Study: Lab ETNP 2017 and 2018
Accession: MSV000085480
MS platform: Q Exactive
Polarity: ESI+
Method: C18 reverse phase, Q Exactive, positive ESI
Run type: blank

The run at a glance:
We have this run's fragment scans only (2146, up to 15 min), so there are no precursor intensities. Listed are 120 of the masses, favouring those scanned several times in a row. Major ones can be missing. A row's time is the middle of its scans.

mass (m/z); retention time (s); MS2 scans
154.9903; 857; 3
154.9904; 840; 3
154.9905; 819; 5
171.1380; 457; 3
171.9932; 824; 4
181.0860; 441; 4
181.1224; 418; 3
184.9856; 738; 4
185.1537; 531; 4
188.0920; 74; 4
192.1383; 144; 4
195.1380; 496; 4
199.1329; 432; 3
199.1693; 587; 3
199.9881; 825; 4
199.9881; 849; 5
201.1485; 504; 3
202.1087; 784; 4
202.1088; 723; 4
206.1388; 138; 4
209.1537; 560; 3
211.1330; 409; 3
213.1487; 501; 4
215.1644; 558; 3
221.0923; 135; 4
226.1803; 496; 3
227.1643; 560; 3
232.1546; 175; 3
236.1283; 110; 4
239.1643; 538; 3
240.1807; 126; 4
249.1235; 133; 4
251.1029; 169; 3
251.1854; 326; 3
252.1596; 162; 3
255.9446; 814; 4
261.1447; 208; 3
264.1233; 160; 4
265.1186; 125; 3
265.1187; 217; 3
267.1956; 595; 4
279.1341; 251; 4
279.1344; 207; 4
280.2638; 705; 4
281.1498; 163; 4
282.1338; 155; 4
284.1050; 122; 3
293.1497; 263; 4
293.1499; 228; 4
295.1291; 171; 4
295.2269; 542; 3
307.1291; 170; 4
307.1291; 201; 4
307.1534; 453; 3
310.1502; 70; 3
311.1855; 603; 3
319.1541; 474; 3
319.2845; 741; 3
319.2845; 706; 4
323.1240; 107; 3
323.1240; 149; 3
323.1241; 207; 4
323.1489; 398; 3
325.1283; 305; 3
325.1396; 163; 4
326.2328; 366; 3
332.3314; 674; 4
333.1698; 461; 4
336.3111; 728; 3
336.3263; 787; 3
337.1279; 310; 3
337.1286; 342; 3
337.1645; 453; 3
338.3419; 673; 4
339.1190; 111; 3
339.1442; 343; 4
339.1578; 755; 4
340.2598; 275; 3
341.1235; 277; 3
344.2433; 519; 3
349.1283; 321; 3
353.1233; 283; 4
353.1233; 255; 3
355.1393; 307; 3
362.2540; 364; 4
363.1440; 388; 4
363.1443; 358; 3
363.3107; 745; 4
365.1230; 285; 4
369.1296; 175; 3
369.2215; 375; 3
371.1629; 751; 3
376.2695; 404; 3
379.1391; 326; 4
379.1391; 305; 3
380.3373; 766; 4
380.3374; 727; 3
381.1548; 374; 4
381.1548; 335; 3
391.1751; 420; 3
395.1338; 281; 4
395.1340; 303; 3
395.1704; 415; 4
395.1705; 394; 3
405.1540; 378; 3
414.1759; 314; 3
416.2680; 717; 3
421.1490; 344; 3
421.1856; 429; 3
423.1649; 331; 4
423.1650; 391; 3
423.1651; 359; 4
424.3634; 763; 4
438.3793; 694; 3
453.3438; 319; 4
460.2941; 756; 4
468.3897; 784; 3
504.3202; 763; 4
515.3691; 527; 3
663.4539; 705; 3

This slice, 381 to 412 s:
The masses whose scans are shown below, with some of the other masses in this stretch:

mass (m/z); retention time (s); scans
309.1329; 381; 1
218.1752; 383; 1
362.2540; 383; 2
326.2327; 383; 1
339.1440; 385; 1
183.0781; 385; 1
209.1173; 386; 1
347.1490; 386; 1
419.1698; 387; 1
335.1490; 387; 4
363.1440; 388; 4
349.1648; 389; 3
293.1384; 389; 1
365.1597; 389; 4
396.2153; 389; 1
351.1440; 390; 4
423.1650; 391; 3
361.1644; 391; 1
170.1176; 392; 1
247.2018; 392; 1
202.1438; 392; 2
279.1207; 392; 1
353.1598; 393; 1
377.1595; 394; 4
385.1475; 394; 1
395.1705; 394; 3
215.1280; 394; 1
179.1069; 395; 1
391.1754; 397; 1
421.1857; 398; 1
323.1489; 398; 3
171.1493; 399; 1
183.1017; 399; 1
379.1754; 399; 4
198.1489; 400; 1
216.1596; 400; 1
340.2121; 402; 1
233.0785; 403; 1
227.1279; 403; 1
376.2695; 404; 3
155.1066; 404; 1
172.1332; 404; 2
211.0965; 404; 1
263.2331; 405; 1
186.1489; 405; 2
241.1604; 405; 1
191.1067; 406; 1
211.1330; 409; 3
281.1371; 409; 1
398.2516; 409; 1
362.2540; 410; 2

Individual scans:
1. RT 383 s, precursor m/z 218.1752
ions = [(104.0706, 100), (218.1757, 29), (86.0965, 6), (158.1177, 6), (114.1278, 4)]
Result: Ion formula C11H24NO3+; adduct and structure open. Estimated probability 0.99.
Annotated peaks: 218.1757 C11H24NO3+ (precursor); 158.1177 C8H16NO2+ (C3H8O lost); 104.0706 C4H10NO2+; 86.0965 C5H12N+

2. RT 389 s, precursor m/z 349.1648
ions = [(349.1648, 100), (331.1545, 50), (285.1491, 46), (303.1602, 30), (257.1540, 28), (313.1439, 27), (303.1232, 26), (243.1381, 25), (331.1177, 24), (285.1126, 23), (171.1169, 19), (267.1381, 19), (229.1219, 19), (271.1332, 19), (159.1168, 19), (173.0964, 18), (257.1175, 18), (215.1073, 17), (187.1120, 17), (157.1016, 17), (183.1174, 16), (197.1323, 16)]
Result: Ion formula C19H25O6+; adduct and structure open. Estimated probability 1.00.
Annotated peaks: 349.1648 C19H25O6+ (precursor); 331.1545 C19H23O5+ (H2O lost); 313.1439 C19H21O4+ (2 H2O lost); 303.1602 C18H23O4+ (CH2O2 lost); 303.1232 C17H19O5+ (C2H6O lost); 285.1491 C18H21O3+ (CH2O2 + H2O lost); 285.1126 C17H17O4+; 271.1332 C17H19O3+ (C2H6O3 lost); 267.1381 C18H19O2+; 257.1540 C17H21O2+ (C2H4O4 lost); 257.1175 C16H17O3+ (C3H8O3 lost); 243.1381 C16H19O2+; 229.1219 C15H17O2+; 215.1073 C14H15O2+; 197.1323 C15H17+; 187.1120 C13H15O+; 183.1174 C14H15+; 173.0964 C12H13O+; 171.1169 C13H15+; 159.1168 C12H15+; 157.1016 C12H13+

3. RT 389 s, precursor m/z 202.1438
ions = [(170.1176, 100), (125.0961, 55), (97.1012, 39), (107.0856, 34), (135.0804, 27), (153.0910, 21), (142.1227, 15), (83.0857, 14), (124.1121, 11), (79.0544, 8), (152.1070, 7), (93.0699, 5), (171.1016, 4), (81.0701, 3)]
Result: Ion formula C10H20NO3+; adduct and structure open. Estimated probability 1.00. Likely class: Fatty Acyls.
Annotated peaks: 171.1016 C9H15O3+ (CH5N lost); 170.1176 C9H16NO2+ (CH4O lost); 153.0910 C9H13O2+; 152.1070 C9H14NO+; 142.1227 C8H16NO+ (C2H4O2 lost); 135.0804 C9H11O+; 125.0961 C8H13O+ (C2H7NO2 lost); 124.1121 C8H14N+ (C2H6O3 lost); 107.0856 C8H11+; 97.1012 C7H13+; 93.0699 C7H9+; 83.0857 C6H11+; 79.0544 C6H7+

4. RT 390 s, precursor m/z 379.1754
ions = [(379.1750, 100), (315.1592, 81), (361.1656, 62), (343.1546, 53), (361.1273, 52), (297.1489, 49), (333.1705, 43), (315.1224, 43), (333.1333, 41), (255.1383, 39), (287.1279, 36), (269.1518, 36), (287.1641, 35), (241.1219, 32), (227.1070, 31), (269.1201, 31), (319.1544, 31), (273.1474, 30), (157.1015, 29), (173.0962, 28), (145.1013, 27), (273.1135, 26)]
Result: C20H27O7+; most likely C20H26O7 as [M+H]+. No structure assigned. Estimated probability 0.93.
Annotated peaks: 379.1750 C20H27O7+ (precursor); 361.1656 C20H25O6+ (H2O lost); 343.1546 C20H23O5+ (2 H2O lost); 333.1705 C19H25O5+ (CH2O2 lost); 333.1333 C18H21O6+ (C2H6O lost); 319.1544 C18H23O5+ (C2H4O2 lost); 315.1592 C19H23O4+ (CH2O2 + H2O lost); 315.1224 C18H19O5+; 297.1489 C19H21O3+; 287.1641 C18H23O3+ (C2H4O4 lost); 287.1279 C17H19O4+ (C3H8O3 lost); 255.1383 C17H19O2+; 241.1219 C16H17O2+; 227.1070 C15H15O2+; 173.0962 C12H13O+; 157.1015 C12H13+; 145.1013 C11H13+

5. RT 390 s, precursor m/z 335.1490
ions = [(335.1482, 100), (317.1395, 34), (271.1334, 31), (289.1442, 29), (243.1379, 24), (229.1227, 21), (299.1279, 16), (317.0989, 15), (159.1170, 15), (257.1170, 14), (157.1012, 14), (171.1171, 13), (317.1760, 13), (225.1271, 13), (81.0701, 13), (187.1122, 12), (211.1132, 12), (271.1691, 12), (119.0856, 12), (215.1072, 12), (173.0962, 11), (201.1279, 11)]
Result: Ion formula C18H23O6+; adduct and structure open. Estimated probability 1.00.
Annotated peaks: 335.1482 C18H23O6+ (precursor); 317.1395 C18H21O5+ (H2O lost); 299.1279 C18H19O4+ (2 H2O lost); 289.1442 C17H21O4+ (CH2O2 lost); 271.1334 C17H19O3+ (CH2O2 + H2O lost); 257.1170 C16H17O3+ (C2H6O3 lost); 243.1379 C16H19O2+ (C2H4O4 lost); 229.1227 C15H17O2+; 225.1271 C16H17O+; 215.1072 C14H15O2+; 201.1279 C14H17O+; 187.1122 C13H15O+; 173.0962 C12H13O+; 171.1171 C13H15+; 159.1170 C12H15+; 157.1012 C12H13+; 119.0856 C9H11+; 81.0701 C6H9+

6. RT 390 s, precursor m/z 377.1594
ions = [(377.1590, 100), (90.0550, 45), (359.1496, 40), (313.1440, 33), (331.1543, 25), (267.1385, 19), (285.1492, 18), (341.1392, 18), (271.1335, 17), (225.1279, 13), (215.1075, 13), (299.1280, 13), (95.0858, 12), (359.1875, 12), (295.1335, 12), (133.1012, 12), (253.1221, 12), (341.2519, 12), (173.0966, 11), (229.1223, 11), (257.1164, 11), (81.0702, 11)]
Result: Ion formula probably C20H25O7+. Estimated probability 0.79.
Annotated peaks: 377.1590 C20H25O7+ (precursor); 359.1496 C20H23O6+ (H2O lost); 341.1392 C20H21O5+ (2 H2O lost); 331.1543 C19H23O5+ (CH2O2 lost); 313.1440 C19H21O4+ (CH2O2 + H2O lost); 299.1280 C18H19O4+ (C2H6O3 lost); 295.1335 C19H19O3+; 285.1492 C18H21O3+ (C2H4O4 lost); 271.1335 C17H19O3+; 267.1385 C18H19O2+; 253.1221 C17H17O2+; 229.1223 C15H17O2+; 225.1279 C16H17O+; 215.1075 C14H15O2+; 173.0966 C12H13O+; 133.1012 C10H13+; 95.0858 C7H11+; 81.0702 C6H9+

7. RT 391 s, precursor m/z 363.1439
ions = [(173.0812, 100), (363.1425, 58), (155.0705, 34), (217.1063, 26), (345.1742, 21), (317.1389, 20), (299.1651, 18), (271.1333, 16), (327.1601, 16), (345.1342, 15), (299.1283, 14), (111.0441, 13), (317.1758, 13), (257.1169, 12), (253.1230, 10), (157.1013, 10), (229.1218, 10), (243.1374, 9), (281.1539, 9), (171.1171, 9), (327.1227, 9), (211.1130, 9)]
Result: Ion formula C19H23O7+; adduct and structure open. Estimated probability 1.00.
Annotated peaks: 363.1425 C19H23O7+ (precursor); 345.1342 C19H21O6+ (H2O lost); 327.1227 C19H19O5+ (2 H2O lost); 317.1389 C18H21O5+ (CH2O2 lost); 299.1283 C18H19O4+ (CH2O2 + H2O lost); 271.1333 C17H19O3+ (C2H4O4 lost); 257.1169 C16H17O3+; 253.1230 C17H17O2+; 243.1374 C16H19O2+; 229.1218 C15H17O2+; 217.1063 C10H17O5+; 173.0812 C8H13O4+; 171.1171 C13H15+; 157.1013 C12H13+; 155.0705 C8H11O3+; 111.0441 C6H7O2+

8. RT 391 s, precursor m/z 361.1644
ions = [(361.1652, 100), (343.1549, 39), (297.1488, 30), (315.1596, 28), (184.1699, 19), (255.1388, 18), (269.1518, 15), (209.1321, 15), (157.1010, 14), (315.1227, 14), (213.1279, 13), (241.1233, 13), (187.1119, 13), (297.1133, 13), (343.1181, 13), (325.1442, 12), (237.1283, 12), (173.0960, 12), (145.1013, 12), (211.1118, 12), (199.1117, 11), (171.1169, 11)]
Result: Ion formula C20H25O6+; adduct and structure open. Estimated probability 1.00.
Annotated peaks: 361.1652 C20H25O6+ (precursor); 343.1549 C20H23O5+ (H2O lost); 325.1442 C20H21O4+ (2 H2O lost); 315.1596 C19H23O4+ (CH2O2 lost); 315.1227 C18H19O5+ (C2H6O lost); 297.1488 C19H21O3+ (CH2O2 + H2O lost); 297.1133 C18H17O4+; 255.1388 C17H19O2+; 241.1233 C16H17O2+; 237.1283 C17H17O+; 213.1279 C15H17O+; 211.1118 C15H15O+; 209.1321 C16H17+; 199.1117 C14H15O+; 187.1119 C13H15O+; 173.0960 C12H13O+; 171.1169 C13H15+; 157.1010 C12H13+; 145.1013 C11H13+

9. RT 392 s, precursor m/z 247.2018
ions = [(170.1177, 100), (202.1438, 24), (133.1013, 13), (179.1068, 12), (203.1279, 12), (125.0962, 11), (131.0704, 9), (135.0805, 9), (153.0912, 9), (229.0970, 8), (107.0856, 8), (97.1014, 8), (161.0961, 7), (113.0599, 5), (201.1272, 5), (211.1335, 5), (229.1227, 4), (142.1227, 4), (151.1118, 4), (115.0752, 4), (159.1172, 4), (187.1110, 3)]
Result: Ion formula probably C12H27N2O3+. Estimated probability 0.67.
Annotated peaks: 202.1438 C10H20NO3+ (C2H7N lost); 170.1177 C9H16NO2+; 142.1227 C8H16NO+; 135.0805 C9H11O+; 133.1013 C10H13+; 131.0704 C6H11O3+; 125.0962 C8H13O+; 113.0599 C6H9O2+; 107.0856 C8H11+; 97.1014 C7H13+

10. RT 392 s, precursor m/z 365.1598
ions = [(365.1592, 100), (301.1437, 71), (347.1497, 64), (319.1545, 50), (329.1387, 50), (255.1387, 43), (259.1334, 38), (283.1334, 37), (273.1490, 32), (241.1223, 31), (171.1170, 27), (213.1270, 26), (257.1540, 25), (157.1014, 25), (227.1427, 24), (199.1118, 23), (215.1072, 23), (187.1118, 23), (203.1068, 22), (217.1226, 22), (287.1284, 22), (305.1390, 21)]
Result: C19H25O7+; most likely C19H24O7 as [M+H]+. No structure assigned. Estimated probability 0.89.
Annotated peaks: 365.1592 C19H25O7+ (precursor); 347.1497 C19H23O6+ (H2O lost); 329.1387 C19H21O5+ (2 H2O lost); 319.1545 C18H23O5+ (CH2O2 lost); 305.1390 C17H21O5+ (C2H4O2 lost); 301.1437 C18H21O4+ (CH2O2 + H2O lost); 287.1284 C17H19O4+ (C2H6O3 lost); 283.1334 C18H19O3+; 273.1490 C17H21O3+ (C2H4O4 lost); 259.1334 C16H19O3+; 257.1540 C17H21O2+; 255.1387 C17H19O2+; 241.1223 C16H17O2+; 227.1427 C16H19O+; 217.1226 C14H17O2+; 215.1072 C14H15O2+; 213.1270 C15H17O+; 203.1068 C13H15O2+; 199.1118 C14H15O+; 187.1118 C13H15O+; 171.1170 C13H15+; 157.1014 C12H13+

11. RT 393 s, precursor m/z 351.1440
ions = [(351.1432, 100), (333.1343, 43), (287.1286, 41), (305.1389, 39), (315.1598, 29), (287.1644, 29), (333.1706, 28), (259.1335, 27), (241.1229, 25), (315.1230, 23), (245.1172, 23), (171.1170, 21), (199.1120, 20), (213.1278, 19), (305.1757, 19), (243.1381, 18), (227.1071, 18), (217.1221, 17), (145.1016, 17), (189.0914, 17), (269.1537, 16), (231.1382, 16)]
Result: C18H23O7+; most likely C18H22O7 as [M+H]+. No structure assigned. Estimated probability 0.92.
Annotated peaks: 351.1432 C18H23O7+ (precursor); 333.1343 C18H21O6+ (H2O lost); 315.1230 C18H19O5+ (2 H2O lost); 305.1389 C17H21O5+ (CH2O2 lost); 287.1286 C17H19O4+ (CH2O2 + H2O lost); 259.1335 C16H19O3+ (C2H4O4 lost); 245.1172 C15H17O3+; 243.1381 C16H19O2+; 241.1229 C16H17O2+; 231.1382 C15H19O2+; 227.1071 C15H15O2+; 217.1221 C14H17O2+; 213.1278 C15H17O+; 199.1120 C14H15O+; 189.0914 C12H13O2+; 171.1170 C13H15+; 145.1016 C11H13+
Chance of each structure for C18H22O7 [M+H]+: CCc1oc(=O)cc2c1CC1OC(=O)C3(C)C(O)C(O)C(O)C2(C)C13, p=0.15; CC1C(=O)OC2CC34C5CC(C(C)(C)C)C3C(=O)OC4(C(=O)O5)C21O, p=0.10; none of these, p=0.75

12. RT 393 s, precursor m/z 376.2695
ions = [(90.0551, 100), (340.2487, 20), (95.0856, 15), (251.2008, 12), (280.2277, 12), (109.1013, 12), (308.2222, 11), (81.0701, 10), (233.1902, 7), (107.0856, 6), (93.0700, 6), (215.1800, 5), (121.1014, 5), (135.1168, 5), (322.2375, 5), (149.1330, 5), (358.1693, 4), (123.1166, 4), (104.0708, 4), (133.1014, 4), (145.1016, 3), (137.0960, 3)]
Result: C19H38NO6+; most likely C19H37NO6 as [M+H]+. No structure assigned. Estimated probability 0.99. Likely class: Carboxylic acids and derivatives.
Annotated peaks: 340.2487 C19H34NO4+ (2 H2O lost); 322.2375 C19H32NO3+ (3 H2O lost); 308.2222 C18H30NO3+; 280.2277 C17H30NO2+; 251.2008 C16H27O2+; 233.1902 C16H25O+; 215.1800 C16H23+; 149.1330 C11H17+; 135.1168 C10H15+; 123.1166 C9H15+; 121.1014 C9H13+; 109.1013 C8H13+; 107.0856 C8H11+; 95.0856 C7H11+; 93.0700 C7H9+; 90.0551 C3H8NO2+; 81.0701 C6H9+

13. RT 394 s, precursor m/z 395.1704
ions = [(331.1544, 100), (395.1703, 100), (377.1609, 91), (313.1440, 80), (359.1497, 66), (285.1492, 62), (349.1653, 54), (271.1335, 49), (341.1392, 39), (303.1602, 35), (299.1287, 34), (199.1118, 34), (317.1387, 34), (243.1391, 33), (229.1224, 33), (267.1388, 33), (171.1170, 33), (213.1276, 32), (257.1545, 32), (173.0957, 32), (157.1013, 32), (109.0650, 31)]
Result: C20H27O8+; most likely C20H26O8 as [M+H]+. No structure assigned. Estimated probability 0.94.
Annotated peaks: 395.1703 C20H27O8+ (precursor); 377.1609 C20H25O7+ (H2O lost); 359.1497 C20H23O6+ (2 H2O lost); 349.1653 C19H25O6+ (CH2O2 lost); 341.1392 C20H21O5+ (3 H2O lost); 331.1544 C19H23O5+ (CH2O2 + H2O lost); 317.1387 C18H21O5+ (C2H6O3 lost); 313.1440 C19H21O4+; 303.1602 C18H23O4+ (C2H4O4 lost); 299.1287 C18H19O4+; 285.1492 C18H21O3+; 271.1335 C17H19O3+; 267.1388 C18H19O2+; 257.1545 C17H21O2+; 243.1391 C16H19O2+; 229.1224 C15H17O2+; 213.1276 C15H17O+; 199.1118 C14H15O+; 173.0957 C12H13O+; 171.1170 C13H15+; 157.1013 C12H13+; 109.0650 C7H9O+

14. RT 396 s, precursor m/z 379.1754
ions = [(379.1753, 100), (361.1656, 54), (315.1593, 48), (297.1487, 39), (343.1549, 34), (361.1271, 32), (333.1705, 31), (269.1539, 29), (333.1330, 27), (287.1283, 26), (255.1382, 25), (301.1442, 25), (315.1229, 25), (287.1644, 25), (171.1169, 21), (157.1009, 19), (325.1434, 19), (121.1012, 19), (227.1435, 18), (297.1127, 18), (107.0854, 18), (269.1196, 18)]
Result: C20H27O7+; most likely C20H26O7 as [M+H]+. No structure assigned. Estimated probability 0.91.
Annotated peaks: 379.1753 C20H27O7+ (precursor); 361.1656 C20H25O6+ (H2O lost); 343.1549 C20H23O5+ (2 H2O lost); 333.1705 C19H25O5+ (CH2O2 lost); 333.1330 C18H21O6+ (C2H6O lost); 325.1434 C20H21O4+ (3 H2O lost); 315.1593 C19H23O4+ (CH2O2 + H2O lost); 315.1229 C18H19O5+; 301.1442 C18H21O4+ (C2H6O3 lost); 297.1487 C19H21O3+; 297.1127 C18H17O4+; 287.1644 C18H23O3+ (C2H4O4 lost); 287.1283 C17H19O4+ (C3H8O3 lost); 269.1539 C18H21O2+; 255.1382 C17H19O2+; 227.1435 C16H19O+; 171.1169 C13H15+; 157.1009 C12H13+; 121.1012 C9H13+; 107.0854 C8H11+

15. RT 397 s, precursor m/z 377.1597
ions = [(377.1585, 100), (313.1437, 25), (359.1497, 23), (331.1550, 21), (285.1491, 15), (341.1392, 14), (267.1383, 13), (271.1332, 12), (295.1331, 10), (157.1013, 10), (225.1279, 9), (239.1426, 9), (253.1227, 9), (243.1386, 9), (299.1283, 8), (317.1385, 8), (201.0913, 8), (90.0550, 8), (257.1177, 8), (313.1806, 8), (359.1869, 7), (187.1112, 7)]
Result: Ion formula C20H25O7+; adduct and structure open. Estimated probability 1.00.
Annotated peaks: 377.1585 C20H25O7+ (precursor); 359.1497 C20H23O6+ (H2O lost); 341.1392 C20H21O5+ (2 H2O lost); 331.1550 C19H23O5+ (CH2O2 lost); 317.1385 C18H21O5+ (C2H4O2 lost); 313.1437 C19H21O4+ (CH2O2 + H2O lost); 299.1283 C18H19O4+ (C2H6O3 lost); 295.1331 C19H19O3+; 285.1491 C18H21O3+ (C2H4O4 lost); 271.1332 C17H19O3+; 267.1383 C18H19O2+; 257.1177 C16H17O3+; 253.1227 C17H17O2+; 243.1386 C16H19O2+; 239.1426 C17H19O+; 225.1279 C16H17O+; 201.0913 C13H13O2+; 187.1112 C13H15O+; 157.1013 C12H13+

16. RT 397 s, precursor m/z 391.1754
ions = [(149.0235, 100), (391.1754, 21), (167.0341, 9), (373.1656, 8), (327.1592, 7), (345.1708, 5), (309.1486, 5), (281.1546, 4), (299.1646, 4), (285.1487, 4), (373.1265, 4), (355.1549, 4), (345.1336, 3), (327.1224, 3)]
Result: C21H27O7+; most likely C21H26O7 as [M+H]+. No structure assigned. Estimated probability 0.76.
Annotated peaks: 391.1754 C21H27O7+ (precursor); 373.1656 C21H25O6+ (H2O lost); 345.1708 C20H25O5+ (CH2O2 lost); 327.1592 C20H23O4+ (CH2O2 + H2O lost); 309.1486 C20H21O3+; 299.1646 C19H23O3+ (C2H4O4 lost); 281.1546 C19H21O2+; 167.0341 C8H7O4+; 149.0235 C8H5O3+
Chance of each structure for C21H26O7 [M+H]+: Salvinorin B, COC(=O)C1CC(O)C(=O)C2C1(C)CCC1C(=O)OC(c3ccoc3)CC12C, p=0.24; C=C1CC23CC1(O)CCC2C12C=COC(O1)C(C)(C(=O)OC)C2C3C(=O)OC, p=0.10; CCOC(=O)C1CC(O)CC2C1C1CC3(OC(c4ccoc4)CC23C)C(=O)O1, p=0.06; none of these, p=0.60

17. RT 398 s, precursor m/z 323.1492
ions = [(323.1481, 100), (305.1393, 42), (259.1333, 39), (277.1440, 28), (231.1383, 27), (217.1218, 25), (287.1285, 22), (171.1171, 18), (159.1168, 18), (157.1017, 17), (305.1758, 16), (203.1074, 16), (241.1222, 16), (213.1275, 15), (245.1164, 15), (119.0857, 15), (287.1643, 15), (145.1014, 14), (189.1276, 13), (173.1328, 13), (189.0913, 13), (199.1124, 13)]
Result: Ion formula C17H23O6+; adduct and structure open. Estimated probability 1.00.
Annotated peaks: 323.1481 C17H23O6+ (precursor); 305.1393 C17H21O5+ (H2O lost); 287.1285 C17H19O4+ (2 H2O lost); 277.1440 C16H21O4+ (CH2O2 lost); 259.1333 C16H19O3+ (CH2O2 + H2O lost); 241.1222 C16H17O2+; 231.1383 C15H19O2+ (C2H4O4 lost); 217.1218 C14H17O2+; 213.1275 C15H17O+; 203.1074 C13H15O2+; 199.1124 C14H15O+; 189.1276 C13H17O+; 189.0913 C12H13O2+; 173.1328 C13H17+; 171.1171 C13H15+; 159.1168 C12H15+; 157.1017 C12H13+; 145.1014 C11H13+; 119.0857 C9H11+

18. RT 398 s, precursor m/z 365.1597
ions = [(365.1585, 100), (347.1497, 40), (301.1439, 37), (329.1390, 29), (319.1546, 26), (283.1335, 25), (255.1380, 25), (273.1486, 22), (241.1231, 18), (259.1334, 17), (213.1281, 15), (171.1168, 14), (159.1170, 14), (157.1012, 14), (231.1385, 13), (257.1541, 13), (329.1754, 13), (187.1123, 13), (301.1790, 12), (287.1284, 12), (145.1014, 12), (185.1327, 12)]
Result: C19H25O7+; most likely C19H24O7 as [M+H]+. No structure assigned. Estimated probability 0.88.
Annotated peaks: 365.1585 C19H25O7+ (precursor); 347.1497 C19H23O6+ (H2O lost); 329.1390 C19H21O5+ (2 H2O lost); 319.1546 C18H23O5+ (CH2O2 lost); 301.1439 C18H21O4+ (CH2O2 + H2O lost); 287.1284 C17H19O4+ (C2H6O3 lost); 283.1335 C18H19O3+; 273.1486 C17H21O3+ (C2H4O4 lost); 259.1334 C16H19O3+; 257.1541 C17H21O2+; 255.1380 C17H19O2+; 241.1231 C16H17O2+; 231.1385 C15H19O2+; 213.1281 C15H17O+; 187.1123 C13H15O+; 185.1327 C14H17+; 171.1168 C13H15+; 159.1170 C12H15+; 157.1012 C12H13+; 145.1014 C11H13+

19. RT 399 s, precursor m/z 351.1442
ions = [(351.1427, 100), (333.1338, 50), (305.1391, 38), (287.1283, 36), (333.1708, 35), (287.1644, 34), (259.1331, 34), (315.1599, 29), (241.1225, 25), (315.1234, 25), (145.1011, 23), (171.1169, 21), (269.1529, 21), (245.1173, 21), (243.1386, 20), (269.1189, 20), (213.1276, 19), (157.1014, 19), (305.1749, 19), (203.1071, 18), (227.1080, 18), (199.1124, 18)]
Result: C18H23O7+; most likely C18H22O7 as [M+H]+. No structure assigned. Estimated probability 0.87.
Annotated peaks: 351.1427 C18H23O7+ (precursor); 333.1338 C18H21O6+ (H2O lost); 315.1234 C18H19O5+ (2 H2O lost); 305.1391 C17H21O5+ (CH2O2 lost); 287.1283 C17H19O4+ (CH2O2 + H2O lost); 259.1331 C16H19O3+ (C2H4O4 lost); 245.1173 C15H17O3+; 243.1386 C16H19O2+; 241.1225 C16H17O2+; 213.1276 C15H17O+; 203.1071 C13H15O2+; 199.1124 C14H15O+; 171.1169 C13H15+; 157.1014 C12H13+; 145.1011 C11H13+

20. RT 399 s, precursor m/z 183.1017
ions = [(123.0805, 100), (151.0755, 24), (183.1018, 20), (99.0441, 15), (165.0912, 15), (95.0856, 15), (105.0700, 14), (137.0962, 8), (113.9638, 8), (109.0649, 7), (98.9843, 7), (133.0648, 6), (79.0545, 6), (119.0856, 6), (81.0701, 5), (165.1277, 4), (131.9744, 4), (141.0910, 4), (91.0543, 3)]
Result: Ion formula C10H15O3+; adduct and structure open. Estimated probability 1.00.
Annotated peaks: 183.1018 C10H15O3+ (precursor); 165.0912 C10H13O2+ (H2O lost); 151.0755 C9H11O2+ (CH4O lost); 137.0962 C9H13O+ (CH2O2 lost); 133.0648 C9H9O+; 123.0805 C8H11O+ (C2H4O2 lost); 119.0856 C9H11+ (CH2O2 + H2O lost); 109.0649 C7H9O+ (C3H6O2 lost); 105.0700 C8H9+ (C2H6O3 lost); 99.0441 C5H7O2+ (C5H8O lost); 95.0856 C7H11+ (C3H4O3 lost); 81.0701 C6H9+; 79.0545 C6H7+

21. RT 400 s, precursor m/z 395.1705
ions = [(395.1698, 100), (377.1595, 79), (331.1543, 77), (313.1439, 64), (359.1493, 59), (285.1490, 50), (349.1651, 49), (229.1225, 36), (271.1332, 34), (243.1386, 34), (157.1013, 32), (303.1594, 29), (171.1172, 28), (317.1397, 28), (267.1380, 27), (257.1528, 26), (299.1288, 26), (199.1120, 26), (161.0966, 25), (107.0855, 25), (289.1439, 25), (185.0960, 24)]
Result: C20H27O8+; most likely C20H26O8 as [M+H]+. No structure assigned. Estimated probability 0.87.
Annotated peaks: 395.1698 C20H27O8+ (precursor); 377.1595 C20H25O7+ (H2O lost); 359.1493 C20H23O6+ (2 H2O lost); 349.1651 C19H25O6+ (CH2O2 lost); 331.1543 C19H23O5+ (CH2O2 + H2O lost); 313.1439 C19H21O4+; 303.1594 C18H23O4+ (C2H4O4 lost); 299.1288 C18H19O4+; 289.1439 C17H21O4+; 285.1490 C18H21O3+; 271.1332 C17H19O3+; 267.1380 C18H19O2+; 243.1386 C16H19O2+; 229.1225 C15H17O2+; 199.1120 C14H15O+; 185.0960 C13H13O+; 171.1172 C13H15+; 161.0966 C11H13O+; 157.1013 C12H13+; 107.0855 C8H11+

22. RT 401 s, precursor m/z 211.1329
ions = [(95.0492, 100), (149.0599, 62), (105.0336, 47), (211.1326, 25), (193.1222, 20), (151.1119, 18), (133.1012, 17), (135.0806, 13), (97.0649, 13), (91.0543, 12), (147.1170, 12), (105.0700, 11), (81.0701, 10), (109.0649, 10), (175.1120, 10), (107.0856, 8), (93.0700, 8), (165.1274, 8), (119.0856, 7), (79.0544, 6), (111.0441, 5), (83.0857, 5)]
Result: Ion formula C12H19O3+; adduct and structure open. Estimated probability 1.00.
Annotated peaks: 211.1326 C12H19O3+ (precursor); 193.1222 C12H17O2+ (H2O lost); 175.1120 C12H15O+ (2 H2O lost); 165.1274 C11H17O+ (CH2O2 lost); 151.1119 C10H15O+ (C2H4O2 lost); 149.0599 C9H9O2+; 147.1170 C11H15+ (CH2O2 + H2O lost); 135.0806 C9H11O+ (C3H8O2 lost); 133.1012 C10H13+ (C2H6O3 lost); 119.0856 C9H11+ (C3H8O3 lost); 111.0441 C6H7O2+; 109.0649 C7H9O+; 107.0856 C8H11+; 105.0700 C8H9+; 105.0336 C7H5O+; 97.0649 C6H9O+; 95.0492 C6H7O+; 93.0700 C7H9+; 91.0543 C7H7+; 83.0857 C6H11+; 81.0701 C6H9+; 79.0544 C6H7+

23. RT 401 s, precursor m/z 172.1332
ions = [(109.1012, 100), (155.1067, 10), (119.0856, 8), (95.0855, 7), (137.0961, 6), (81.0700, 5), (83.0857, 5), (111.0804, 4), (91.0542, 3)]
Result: C9H18NO2+; most likely C9H14O2 as [M+NH4]+. No structure assigned. Estimated probability 0.83.
Annotated peaks: 155.1067 C9H15O2+ (NH3 lost); 137.0961 C9H13O+ (H2O + NH3 lost); 119.0856 C9H11+ (2 H2O + NH3 lost); 111.0804 C7H11O+ (C2H7NO lost); 109.1012 C8H13+ (CH5NO2 lost); 95.0855 C7H11+ (C2H7NO2 lost); 83.0857 C6H11+ (C3H7NO2 lost); 81.0700 C6H9+ (C3H9NO2 lost)

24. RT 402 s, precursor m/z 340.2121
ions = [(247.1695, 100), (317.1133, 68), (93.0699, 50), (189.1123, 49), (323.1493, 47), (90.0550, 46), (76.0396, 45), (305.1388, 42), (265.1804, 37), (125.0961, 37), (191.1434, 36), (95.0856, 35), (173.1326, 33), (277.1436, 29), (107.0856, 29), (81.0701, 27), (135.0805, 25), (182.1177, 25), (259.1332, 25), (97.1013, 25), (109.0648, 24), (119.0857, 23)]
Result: Ion formula C18H30NO5+; adduct and structure open. Estimated probability 0.94.
Annotated peaks: 277.1436 C16H21O4+; 265.1804 C16H25O3+ (C2H5NO2 lost); 259.1332 C16H19O3+; 247.1695 C16H23O2+ (C2H7NO3 lost); 191.1434 C13H19O+; 189.1123 C9H17O4+; 182.1177 C10H16NO2+; 173.1326 C13H17+; 135.0805 C9H11O+; 125.0961 C8H13O+; 119.0857 C9H11+; 109.0648 C7H9O+; 107.0856 C8H11+; 97.1013 C7H13+; 95.0856 C7H11+; 93.0699 C7H9+; 90.0550 C3H8NO2+; 81.0701 C6H9+; 76.0396 C2H6NO2+

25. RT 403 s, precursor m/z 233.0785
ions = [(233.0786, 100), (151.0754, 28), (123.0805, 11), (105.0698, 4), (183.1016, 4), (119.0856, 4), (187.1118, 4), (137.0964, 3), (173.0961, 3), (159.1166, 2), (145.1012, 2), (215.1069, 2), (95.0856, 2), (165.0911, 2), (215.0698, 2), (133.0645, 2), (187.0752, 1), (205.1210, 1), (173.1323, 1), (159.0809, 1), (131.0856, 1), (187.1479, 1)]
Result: Ion formula probably C11H14NaO4+. Estimated probability 0.50.
Annotated peaks: 233.0786 C11H14NaO4+ (precursor); 165.0911 C10H13O2+ (CHNaO2 lost); 159.0809 C11H11O+; 151.0754 C9H11O2+ (C2H3NaO2 lost); 137.0964 C9H13O+ (C2HNaO3 lost); 133.0645 C9H9O+; 131.0856 C10H11+; 123.0805 C8H11O+; 119.0856 C9H11+; 105.0698 C8H9+; 95.0856 C7H11+

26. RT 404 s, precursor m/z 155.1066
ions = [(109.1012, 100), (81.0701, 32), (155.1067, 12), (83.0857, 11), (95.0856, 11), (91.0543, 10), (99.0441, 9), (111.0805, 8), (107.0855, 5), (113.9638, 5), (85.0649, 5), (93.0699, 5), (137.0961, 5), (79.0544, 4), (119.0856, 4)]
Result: Appears at about the same time as scan 23, and the two masses fit one molecule, C9H14O2, as [M+NH4]+ there and [M+H]+ here. The ion is then C9H15O2+.
Annotated peaks: 155.1067 C9H15O2+ (precursor); 137.0961 C9H13O+ (H2O lost); 111.0805 C7H11O+ (C2H4O lost); 109.1012 C8H13+ (CH2O2 lost); 107.0855 C8H11+ (CH4O2 lost); 99.0441 C5H7O2+ (C4H8 lost); 95.0856 C7H11+ (C2H4O2 lost); 93.0699 C7H9+ (C2H6O2 lost); 91.0543 C7H7+; 85.0649 C5H9O+ (C4H6O lost); 83.0857 C6H11+ (C3H4O2 lost); 81.0701 C6H9+ (C3H6O2 lost); 79.0544 C6H7+ (C3H8O2 lost)

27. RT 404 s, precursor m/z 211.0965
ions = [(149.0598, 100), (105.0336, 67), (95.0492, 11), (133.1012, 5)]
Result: [M+H]+ of C11H14O4; a weak lead is 2-(2-Hydroxyethoxy)ethyl benzoate, O=C(OCCOCCO)c1ccccc1 or something close to it. Estimated probability 0.51. Likely class: Benzene and substituted derivatives.
Annotated peaks: 149.0598 C9H9O2+ (C2H6O2 lost); 133.1012 C10H13+ (CH2O4 lost); 105.0336 C7H5O+; 95.0492 C6H7O+
Chance of each structure for C11H14O4 [M+H]+: 2-(2-Hydroxyethoxy)ethyl benzoate, O=C(OCCOCCO)c1ccccc1, p=0.33; none of these, p=0.67

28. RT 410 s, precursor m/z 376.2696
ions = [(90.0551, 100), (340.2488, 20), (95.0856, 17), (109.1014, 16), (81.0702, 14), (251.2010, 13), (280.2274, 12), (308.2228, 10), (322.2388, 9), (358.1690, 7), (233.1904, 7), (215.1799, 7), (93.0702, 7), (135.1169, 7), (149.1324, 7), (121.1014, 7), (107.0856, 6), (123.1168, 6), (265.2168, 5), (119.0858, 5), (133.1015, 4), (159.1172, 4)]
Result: C19H38NO6+; most likely C19H37NO6 as [M+H]+. No structure assigned. Estimated probability 0.98. Likely class: Carboxylic acids and derivatives.
Annotated peaks: 340.2488 C19H34NO4+ (2 H2O lost); 322.2388 C19H32NO3+ (3 H2O lost); 308.2228 C18H30NO3+; 280.2274 C17H30NO2+; 265.2168 C17H29O2+; 251.2010 C16H27O2+; 233.1904 C16H25O+; 215.1799 C16H23+; 159.1172 C12H15+; 149.1324 C11H17+; 135.1169 C10H15+; 133.1015 C10H13+; 123.1168 C9H15+; 121.1014 C9H13+; 119.0858 C9H11+; 109.1014 C8H13+; 107.0856 C8H11+; 95.0856 C7H11+; 93.0702 C7H9+; 90.0551 C3H8NO2+; 81.0702 C6H9+

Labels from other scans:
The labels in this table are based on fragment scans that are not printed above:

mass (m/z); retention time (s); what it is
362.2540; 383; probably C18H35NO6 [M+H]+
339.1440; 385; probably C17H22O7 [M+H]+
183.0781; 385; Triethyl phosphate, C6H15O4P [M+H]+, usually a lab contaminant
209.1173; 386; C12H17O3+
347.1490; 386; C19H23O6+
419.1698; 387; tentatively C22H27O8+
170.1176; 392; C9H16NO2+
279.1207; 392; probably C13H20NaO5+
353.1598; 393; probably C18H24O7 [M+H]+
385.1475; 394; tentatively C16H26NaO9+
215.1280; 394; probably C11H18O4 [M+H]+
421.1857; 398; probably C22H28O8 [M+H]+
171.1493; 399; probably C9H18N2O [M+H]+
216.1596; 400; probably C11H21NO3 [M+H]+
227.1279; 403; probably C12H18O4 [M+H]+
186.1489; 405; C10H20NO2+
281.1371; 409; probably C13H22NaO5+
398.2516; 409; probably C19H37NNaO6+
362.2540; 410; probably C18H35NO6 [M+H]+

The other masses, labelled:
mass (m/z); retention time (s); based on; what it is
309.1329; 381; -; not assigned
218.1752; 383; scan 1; C11H24NO3+
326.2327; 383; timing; probably [M+H-2H2O]+ of the molecule that gives 362.2540 (C18H35NO6)
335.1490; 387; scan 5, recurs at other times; C18H23O6+ (perhaps background, or a peak's tail)
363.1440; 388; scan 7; C19H23O7+
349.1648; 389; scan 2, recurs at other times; C19H25O6+ (perhaps background, or a peak's tail)
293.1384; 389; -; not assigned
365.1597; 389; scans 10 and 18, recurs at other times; probably C19H24O7 [M+H]+ (perhaps background, or a peak's tail)
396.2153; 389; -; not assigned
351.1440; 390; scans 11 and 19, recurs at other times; probably C18H22O7 [M+H]+ (perhaps background, or a peak's tail)
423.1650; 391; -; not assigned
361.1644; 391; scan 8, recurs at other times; C20H25O6+ (perhaps background, or a peak's tail)
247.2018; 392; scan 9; tentatively C12H27N2O3+
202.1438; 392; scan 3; C10H20NO3+
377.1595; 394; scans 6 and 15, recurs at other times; tentatively C20H25O7+ (perhaps background, or a peak's tail)
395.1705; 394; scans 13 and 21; probably C20H26O8 [M+H]+
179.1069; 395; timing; probably [M+H-2H2O]+ of the molecule that gives 215.1280 (C11H18O4)
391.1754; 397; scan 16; probably C21H26O7 [M+H]+
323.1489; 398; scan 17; C17H23O6+
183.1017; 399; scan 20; C10H15O3+
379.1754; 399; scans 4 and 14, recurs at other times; probably C20H26O7 [M+H]+ (perhaps background, or a peak's tail)
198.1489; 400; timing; probably [M+H-H2O]+ of the molecule that gives 216.1596 (C11H21NO3)
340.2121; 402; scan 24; C18H30NO5+
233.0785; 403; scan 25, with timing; probably [M+Na]+ of the molecule that gives 211.0965 (tentatively 2-(2-Hydroxyethoxy)ethyl benzoate or an isomer), usually a lab contaminant
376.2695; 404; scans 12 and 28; probably C19H37NO6 [M+H]+
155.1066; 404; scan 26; probably C9H14O2 [M+H]+
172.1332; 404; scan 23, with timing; probably [M+NH4]+ of the molecule that gives 155.1066 (C9H14O2)
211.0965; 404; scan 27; tentatively 2-(2-Hydroxyethoxy)ethyl benzoate or an isomer, C11H14O4 [M+H]+, usually a lab contaminant
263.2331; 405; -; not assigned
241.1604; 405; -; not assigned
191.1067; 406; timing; probably [M+H-2H2O]+ of the molecule that gives 227.1279 (C12H18O4)
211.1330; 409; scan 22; C12H19O3+

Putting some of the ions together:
- At 383 s, 2 masses probably come from one molecule, C18H35NO6: 362.2540 [M+H]+ and 326.2327 [M+H-2H2O]+.
- At 394 s, 2 masses probably come from one molecule, C11H18O4: 215.1280 [M+H]+ and 179.1069 [M+H-2H2O]+.
- At 400 s, 2 masses probably come from one molecule, C11H21NO3: 216.1596 [M+H]+ and 198.1489 [M+H-H2O]+.
- At 403 s, 2 masses probably come from one molecule, C12H18O4: 227.1279 [M+H]+ and 191.1067 [M+H-2H2O]+.
- At 404 s, 2 masses probably come from one molecule, C9H14O2: 155.1066 [M+H]+ and 172.1332 [M+NH4]+.
- At 404 s, 2 masses probably come from one molecule, tentatively 2-(2-Hydroxyethoxy)ethyl benzoate or an isomer (C11H14O4), usually a lab contaminant: 211.0965 [M+H]+ and 233.0785 [M+Na]+.